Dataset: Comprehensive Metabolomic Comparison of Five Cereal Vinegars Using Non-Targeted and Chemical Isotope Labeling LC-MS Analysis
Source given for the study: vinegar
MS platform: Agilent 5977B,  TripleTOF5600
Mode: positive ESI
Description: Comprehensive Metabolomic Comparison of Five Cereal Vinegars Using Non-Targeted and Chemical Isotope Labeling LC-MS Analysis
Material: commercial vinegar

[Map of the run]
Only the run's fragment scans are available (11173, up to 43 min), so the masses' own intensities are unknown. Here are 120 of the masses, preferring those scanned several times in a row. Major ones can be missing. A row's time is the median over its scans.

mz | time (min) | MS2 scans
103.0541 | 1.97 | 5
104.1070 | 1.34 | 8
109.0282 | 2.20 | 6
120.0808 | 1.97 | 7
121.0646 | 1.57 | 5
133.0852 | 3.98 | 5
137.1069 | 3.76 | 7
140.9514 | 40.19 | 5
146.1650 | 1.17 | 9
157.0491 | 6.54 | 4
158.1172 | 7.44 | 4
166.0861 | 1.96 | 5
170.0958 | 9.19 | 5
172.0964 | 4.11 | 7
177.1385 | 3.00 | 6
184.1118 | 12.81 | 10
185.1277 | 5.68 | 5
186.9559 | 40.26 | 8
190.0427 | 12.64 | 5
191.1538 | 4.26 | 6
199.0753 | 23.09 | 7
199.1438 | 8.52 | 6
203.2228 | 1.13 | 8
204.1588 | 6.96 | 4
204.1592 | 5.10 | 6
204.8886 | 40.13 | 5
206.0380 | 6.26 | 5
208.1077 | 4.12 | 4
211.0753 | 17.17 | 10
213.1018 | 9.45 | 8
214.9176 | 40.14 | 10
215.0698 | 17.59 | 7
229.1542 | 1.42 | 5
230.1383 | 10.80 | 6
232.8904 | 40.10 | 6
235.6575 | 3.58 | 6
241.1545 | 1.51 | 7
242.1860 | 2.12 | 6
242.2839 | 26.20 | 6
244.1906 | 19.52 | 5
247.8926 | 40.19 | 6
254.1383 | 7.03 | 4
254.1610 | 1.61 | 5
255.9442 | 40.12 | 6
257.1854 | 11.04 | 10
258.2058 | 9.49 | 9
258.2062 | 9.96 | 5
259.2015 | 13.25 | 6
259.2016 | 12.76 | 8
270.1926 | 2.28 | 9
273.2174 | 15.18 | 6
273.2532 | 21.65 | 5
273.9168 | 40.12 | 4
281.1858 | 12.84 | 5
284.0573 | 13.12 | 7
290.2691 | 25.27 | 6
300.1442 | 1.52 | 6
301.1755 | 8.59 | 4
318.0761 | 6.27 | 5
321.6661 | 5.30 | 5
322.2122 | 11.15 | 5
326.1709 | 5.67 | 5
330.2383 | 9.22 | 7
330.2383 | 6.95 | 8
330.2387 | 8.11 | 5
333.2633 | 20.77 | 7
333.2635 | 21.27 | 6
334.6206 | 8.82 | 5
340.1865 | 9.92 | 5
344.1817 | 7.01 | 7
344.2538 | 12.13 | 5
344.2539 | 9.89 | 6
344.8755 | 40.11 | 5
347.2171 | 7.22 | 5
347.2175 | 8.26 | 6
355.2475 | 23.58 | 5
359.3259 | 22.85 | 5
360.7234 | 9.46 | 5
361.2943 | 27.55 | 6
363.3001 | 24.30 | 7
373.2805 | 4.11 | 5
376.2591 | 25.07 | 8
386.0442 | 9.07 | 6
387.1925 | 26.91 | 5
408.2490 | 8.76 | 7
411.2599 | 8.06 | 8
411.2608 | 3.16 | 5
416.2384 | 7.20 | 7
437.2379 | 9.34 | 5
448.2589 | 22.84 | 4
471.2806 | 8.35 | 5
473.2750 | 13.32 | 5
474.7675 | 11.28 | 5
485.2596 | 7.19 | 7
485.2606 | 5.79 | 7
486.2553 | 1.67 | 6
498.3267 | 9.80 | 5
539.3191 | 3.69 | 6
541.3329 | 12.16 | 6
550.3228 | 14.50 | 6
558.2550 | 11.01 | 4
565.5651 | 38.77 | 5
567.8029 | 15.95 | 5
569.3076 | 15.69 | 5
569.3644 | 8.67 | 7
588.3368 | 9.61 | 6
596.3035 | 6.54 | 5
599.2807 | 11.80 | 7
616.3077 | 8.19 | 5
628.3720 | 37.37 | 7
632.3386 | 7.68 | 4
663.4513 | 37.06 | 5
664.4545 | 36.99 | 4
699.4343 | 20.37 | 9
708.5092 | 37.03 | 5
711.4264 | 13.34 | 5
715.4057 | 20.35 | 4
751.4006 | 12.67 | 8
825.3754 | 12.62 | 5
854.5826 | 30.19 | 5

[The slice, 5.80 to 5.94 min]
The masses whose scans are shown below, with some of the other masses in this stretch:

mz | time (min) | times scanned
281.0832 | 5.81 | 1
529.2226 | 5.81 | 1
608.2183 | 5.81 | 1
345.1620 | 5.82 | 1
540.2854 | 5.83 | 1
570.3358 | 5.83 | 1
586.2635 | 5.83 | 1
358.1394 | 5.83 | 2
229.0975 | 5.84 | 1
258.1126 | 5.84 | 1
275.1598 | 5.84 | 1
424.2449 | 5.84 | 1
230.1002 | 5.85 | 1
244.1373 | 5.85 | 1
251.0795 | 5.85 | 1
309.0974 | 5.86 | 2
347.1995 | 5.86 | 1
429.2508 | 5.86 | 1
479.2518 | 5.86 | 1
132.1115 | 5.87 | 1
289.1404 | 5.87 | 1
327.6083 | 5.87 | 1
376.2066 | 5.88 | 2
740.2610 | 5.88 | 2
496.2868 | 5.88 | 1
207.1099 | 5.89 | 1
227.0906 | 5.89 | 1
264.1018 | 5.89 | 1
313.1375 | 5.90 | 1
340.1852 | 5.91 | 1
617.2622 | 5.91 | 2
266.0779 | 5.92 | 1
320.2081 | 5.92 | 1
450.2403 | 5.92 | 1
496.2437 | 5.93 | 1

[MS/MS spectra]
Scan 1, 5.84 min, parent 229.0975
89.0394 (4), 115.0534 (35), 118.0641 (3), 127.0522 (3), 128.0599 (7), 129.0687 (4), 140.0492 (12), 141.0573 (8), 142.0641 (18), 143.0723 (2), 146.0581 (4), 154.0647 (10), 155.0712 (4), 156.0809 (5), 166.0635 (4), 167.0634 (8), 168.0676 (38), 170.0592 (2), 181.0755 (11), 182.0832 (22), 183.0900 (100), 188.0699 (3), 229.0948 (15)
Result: Ion formula C13H13N2O2+; adduct and structure open.
Assigned peaks:
  m/z 229.0948 C13H13N2O2+ (precursor)
  m/z 182.0832 C12H10N2+•
  m/z 181.0755 C12H9N2+ (CH4O2 lost)
  m/z 168.0676 C11H8N2+•
  m/z 156.0809 C11H10N+ (C2H3NO2 lost)
  m/z 154.0647 C11H8N+ (C2H5NO2 lost)
  m/z 142.0641 C10H8N+ (C3H5NO2 lost)
  m/z 140.0492 C10H6N+ (C3H7NO2 lost)
  m/z 115.0534 C9H7+
  m/z 89.0394 C7H5+

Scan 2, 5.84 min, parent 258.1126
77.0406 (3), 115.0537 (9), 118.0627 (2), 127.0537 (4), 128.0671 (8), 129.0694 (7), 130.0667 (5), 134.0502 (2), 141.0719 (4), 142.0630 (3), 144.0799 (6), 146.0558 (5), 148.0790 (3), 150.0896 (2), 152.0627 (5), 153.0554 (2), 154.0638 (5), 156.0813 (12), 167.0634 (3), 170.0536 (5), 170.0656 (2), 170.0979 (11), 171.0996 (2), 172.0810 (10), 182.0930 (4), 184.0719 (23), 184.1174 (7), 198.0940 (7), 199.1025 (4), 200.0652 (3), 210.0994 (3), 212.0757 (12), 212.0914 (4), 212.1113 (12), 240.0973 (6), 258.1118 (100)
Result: Precursor loses C5H7NO3 to 129.0694. By mass alone: 170.0979 C12H12N+, 156.0813 C11H10N+, 153.0554 C8H9O3+. No confident formula. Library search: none.

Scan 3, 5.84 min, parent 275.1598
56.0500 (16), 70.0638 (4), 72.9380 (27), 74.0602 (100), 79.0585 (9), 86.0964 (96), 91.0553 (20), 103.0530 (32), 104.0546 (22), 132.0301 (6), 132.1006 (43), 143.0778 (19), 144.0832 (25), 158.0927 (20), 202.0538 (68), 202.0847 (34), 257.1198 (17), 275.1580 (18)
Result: Tentative composition C12H23N2O5+.

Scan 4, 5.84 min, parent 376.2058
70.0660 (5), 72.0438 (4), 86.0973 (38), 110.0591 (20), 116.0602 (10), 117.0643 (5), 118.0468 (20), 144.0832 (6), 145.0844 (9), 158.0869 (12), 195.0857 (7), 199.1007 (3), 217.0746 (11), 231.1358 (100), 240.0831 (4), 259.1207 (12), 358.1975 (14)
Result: Likely formula C16H29N3O7 ([M+H]+, ion C16H30N3O7+). A better scan would help confirm this.
Assigned peaks:
  m/z 358.1975 C16H28N3O6+ (H2O lost)
  m/z 259.1207 C15H17NO3+•
  m/z 231.1358 C10H19N2O4+
  m/z 195.0857 C7H15O6+
  m/z 110.0591 C6H8NO+
  m/z 86.0973 C5H12N+
  m/z 72.0438 C3H6NO+
  m/z 70.0660 C4H8N+

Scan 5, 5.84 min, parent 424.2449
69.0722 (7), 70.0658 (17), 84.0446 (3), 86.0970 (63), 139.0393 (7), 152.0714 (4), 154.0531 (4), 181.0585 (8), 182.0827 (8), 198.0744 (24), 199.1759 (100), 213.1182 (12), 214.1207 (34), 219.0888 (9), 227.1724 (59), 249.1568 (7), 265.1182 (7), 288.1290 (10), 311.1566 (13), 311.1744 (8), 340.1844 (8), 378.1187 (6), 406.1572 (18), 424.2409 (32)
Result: Tentative composition C21H34N3O6+. Some main peaks are unassigned, so the spectrum may be mixed.

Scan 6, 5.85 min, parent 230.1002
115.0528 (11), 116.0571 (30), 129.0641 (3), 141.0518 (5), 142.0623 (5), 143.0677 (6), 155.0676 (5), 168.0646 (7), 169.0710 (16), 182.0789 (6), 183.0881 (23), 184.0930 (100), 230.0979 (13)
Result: Ion formula C13H13N2O2+; adduct and structure open. What was isolated is the M+1 isotope of that ion.

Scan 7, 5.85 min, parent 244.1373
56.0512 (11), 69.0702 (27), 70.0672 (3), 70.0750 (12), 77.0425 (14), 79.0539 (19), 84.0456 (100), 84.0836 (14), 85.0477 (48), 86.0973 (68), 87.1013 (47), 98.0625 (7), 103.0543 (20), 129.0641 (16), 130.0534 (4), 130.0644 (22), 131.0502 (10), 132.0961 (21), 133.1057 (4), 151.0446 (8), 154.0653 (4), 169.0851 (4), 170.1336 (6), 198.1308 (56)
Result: Tentative composition C11H19N2O4+. What was isolated is the M+1 isotope of that ion.

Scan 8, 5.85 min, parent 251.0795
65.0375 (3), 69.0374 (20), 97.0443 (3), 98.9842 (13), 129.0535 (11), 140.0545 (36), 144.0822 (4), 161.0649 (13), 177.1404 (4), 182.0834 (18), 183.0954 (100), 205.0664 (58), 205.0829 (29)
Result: Ion formula C13H12N2NaO2+; adduct and structure open. Another ion of the same compound would help confirm this. Some main peaks are unassigned, so the spectrum may be mixed.

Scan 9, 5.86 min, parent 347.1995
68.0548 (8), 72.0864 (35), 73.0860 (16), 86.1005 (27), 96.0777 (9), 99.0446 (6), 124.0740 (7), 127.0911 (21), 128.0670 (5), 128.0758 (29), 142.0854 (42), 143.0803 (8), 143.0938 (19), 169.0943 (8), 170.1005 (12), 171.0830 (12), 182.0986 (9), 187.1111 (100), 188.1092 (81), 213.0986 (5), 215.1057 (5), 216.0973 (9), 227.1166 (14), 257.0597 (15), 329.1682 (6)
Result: Tentative composition C15H28N3O6+. What was isolated is the M+1 isotope of that ion.

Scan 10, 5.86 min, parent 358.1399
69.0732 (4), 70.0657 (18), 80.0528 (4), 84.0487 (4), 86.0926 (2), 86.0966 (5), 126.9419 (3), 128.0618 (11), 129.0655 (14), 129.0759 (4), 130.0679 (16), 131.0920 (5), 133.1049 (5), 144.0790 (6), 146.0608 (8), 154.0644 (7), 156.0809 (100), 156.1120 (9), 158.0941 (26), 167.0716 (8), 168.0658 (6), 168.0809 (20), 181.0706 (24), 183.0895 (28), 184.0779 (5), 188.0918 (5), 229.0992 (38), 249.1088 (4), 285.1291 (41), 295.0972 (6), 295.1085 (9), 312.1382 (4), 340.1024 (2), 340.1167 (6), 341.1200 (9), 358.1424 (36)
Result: Precursor loses C5H7NO3 to 229.0992. By mass alone: 156.0809 C11H10N+, 129.0655 C5H9N2O2+, 70.0657 C4H8N+. Often a marker: 70.0657 (proline immonium); isomers are possible. No confident formula. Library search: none.

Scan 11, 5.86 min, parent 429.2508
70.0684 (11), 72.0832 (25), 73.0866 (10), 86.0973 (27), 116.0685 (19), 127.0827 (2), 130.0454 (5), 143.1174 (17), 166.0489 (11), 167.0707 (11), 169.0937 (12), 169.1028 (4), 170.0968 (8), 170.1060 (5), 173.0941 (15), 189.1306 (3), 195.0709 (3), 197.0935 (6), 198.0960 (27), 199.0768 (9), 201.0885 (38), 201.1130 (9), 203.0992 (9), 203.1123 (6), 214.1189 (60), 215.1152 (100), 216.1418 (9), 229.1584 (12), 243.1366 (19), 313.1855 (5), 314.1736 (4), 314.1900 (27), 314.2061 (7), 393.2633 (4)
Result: By mass alone: 170.0968 C12H12N+, 86.0973 C5H12N+. Often a marker: 86.0973 (leucine or isoleucine immonium); isomers are possible. No confident formula. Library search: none.

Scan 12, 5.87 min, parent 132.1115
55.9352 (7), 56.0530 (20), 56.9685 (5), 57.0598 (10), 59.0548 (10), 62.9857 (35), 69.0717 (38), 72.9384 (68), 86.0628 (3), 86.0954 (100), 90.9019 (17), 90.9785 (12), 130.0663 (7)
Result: By mass alone: 86.0954 C5H12N+. Often a marker: 86.0954 (leucine or isoleucine immonium); isomers are possible. No confident formula. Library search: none.

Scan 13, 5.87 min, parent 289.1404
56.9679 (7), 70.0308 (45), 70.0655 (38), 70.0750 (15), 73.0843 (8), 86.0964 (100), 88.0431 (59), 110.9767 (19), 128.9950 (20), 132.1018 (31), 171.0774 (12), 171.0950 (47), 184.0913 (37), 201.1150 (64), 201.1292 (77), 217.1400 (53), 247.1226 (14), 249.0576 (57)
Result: By mass alone: 86.0964 C5H12N+, 70.0655 C4H8N+. Often a marker: 86.0964 (leucine or isoleucine immonium), 70.0655 (proline immonium); isomers are possible. No confident formula. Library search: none.

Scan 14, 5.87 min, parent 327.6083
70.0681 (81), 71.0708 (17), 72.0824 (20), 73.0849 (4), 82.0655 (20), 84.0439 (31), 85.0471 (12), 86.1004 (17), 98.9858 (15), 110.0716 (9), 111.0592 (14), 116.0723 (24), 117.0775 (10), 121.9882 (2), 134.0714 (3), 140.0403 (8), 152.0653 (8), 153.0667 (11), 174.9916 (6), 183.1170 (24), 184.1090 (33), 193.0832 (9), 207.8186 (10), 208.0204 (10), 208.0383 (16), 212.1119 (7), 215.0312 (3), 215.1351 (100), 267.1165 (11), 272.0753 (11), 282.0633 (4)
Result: By mass alone: 84.0439 C4H6NO+, 82.0655 C5H8N+. Often a marker: 84.0439 (glutamate or glutamine fragment); isomers are possible. No confident formula. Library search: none.

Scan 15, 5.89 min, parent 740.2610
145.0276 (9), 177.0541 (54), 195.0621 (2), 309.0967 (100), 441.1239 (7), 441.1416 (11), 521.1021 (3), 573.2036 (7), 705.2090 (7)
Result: Likely formula C30H42O20 ([M+NH4]+, ion C30H46NO20+). Class: Cinnamic acids and derivatives.
Assigned peaks:
  m/z 573.2036 C22H37O17+
  m/z 441.1416 C20H25O11+
  m/z 441.1239 C16H25O14+
  m/z 309.0967 C15H17O7+
  m/z 177.0541 C10H9O3+
  m/z 145.0276 C9H5O2+
Possible structures for C30H42O20 [M+NH4]+ (probability):
  0.16 COc1cc(C=CC(=O)OCC2OC(OC3C(O)COC(OC4COC(O)C(O)C4O)C3O)C(OC3OCC(O)C(O)C3O)C2O)ccc1O
  0.15 COc1cc(C=CC(=O)OCC2OC(OC3C(OC4OCC(O)C(O)C4O)COC(OC(CO)C(O)C(O)C=O)C3O)C(O)C2O)ccc1O
  0.11 COc1cc(C=CC(=O)OCC2OC(OC3C(O)COC(OC4COC(OC5COC(O)C(O)C5O)C(O)C4O)C3O)C(O)C2O)ccc1O
  0.05 COc1cc(C=CC(=O)OCC2OC(OC3C(OC4OCC(OC5OCC(O)C(O)C5O)C(O)C4O)COC(O)C3O)C(O)C2O)ccc1O
  0.03 COc1cc(C=CC(=O)OCC2OC(OC3C(OC4OCC(O)C(O)C4O)COC(OC4COC(O)C(O)C4O)C3O)C(O)C2O)ccc1O (in silico)
  0.50 other

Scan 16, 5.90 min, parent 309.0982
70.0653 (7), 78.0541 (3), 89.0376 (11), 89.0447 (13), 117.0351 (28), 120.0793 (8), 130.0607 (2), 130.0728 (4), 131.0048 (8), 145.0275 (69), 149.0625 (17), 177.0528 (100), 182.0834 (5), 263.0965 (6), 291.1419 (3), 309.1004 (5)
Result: Ion formula C15H17O7+; adduct and structure open. Possibly formed in the source. Some main peaks are unassigned, so the spectrum may be mixed.

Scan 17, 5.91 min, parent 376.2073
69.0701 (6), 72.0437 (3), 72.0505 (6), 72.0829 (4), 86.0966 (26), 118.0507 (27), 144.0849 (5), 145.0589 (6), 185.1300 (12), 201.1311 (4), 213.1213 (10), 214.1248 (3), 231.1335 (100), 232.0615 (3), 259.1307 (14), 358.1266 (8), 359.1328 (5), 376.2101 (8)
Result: Likely formula C16H29N3O7 ([M+H]+, ion C16H30N3O7+).
Assigned peaks:
  m/z 376.2101 C16H30N3O7+ (precursor)
  m/z 259.1307 C11H19N2O5+
  m/z 231.1335 C10H19N2O4+
  m/z 185.1300 C9H17N2O2+
  m/z 118.0507 C4H8NO3+
  m/z 86.0966 C5H12N+
  m/z 69.0701 C5H9+
Possible structures for C16H29N3O7 [M+H]+ (probability):
  0.07 CCC(C)C(NC(=O)C(N)CC(O)C(=O)O)C(=O)NC(C(=O)O)C(C)C (in silico)
  0.04 CC(C)CC(NC(=O)C(N)CC(O)C(=O)O)C(=O)NC(C(=O)O)C(C)C (in silico)
  0.89 other

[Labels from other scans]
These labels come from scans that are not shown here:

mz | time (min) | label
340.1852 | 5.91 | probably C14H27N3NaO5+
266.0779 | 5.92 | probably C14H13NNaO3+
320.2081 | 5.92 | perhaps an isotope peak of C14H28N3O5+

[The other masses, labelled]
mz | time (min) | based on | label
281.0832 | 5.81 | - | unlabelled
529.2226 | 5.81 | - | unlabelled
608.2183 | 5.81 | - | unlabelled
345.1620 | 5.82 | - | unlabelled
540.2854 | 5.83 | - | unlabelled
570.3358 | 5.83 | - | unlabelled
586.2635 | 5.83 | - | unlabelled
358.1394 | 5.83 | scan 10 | unlabelled
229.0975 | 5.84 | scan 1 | C13H13N2O2+
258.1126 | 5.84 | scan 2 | unlabelled
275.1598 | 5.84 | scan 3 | tentatively C12H23N2O5+
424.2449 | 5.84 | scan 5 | tentatively C21H34N3O6+ (the spectrum may be mixed)
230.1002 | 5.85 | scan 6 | perhaps an isotope peak of C13H13N2O2+
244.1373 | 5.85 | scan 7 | perhaps an isotope peak of C11H19N2O4+
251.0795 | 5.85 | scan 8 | probably C13H12N2NaO2+ (the spectrum may be mixed)
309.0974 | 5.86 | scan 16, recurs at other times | probably C15H17O7+ (the spectrum may be mixed) (perhaps background, or a peak's tail)
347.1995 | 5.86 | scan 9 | perhaps an isotope peak of C15H28N3O6+
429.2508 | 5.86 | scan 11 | unlabelled
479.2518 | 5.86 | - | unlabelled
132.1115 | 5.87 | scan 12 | unlabelled
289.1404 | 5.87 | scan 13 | unlabelled
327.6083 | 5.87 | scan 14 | unlabelled
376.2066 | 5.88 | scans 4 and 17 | probably C16H29N3O7 [M+H]+
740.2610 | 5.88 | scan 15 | probably C30H42O20 [M+NH4]+
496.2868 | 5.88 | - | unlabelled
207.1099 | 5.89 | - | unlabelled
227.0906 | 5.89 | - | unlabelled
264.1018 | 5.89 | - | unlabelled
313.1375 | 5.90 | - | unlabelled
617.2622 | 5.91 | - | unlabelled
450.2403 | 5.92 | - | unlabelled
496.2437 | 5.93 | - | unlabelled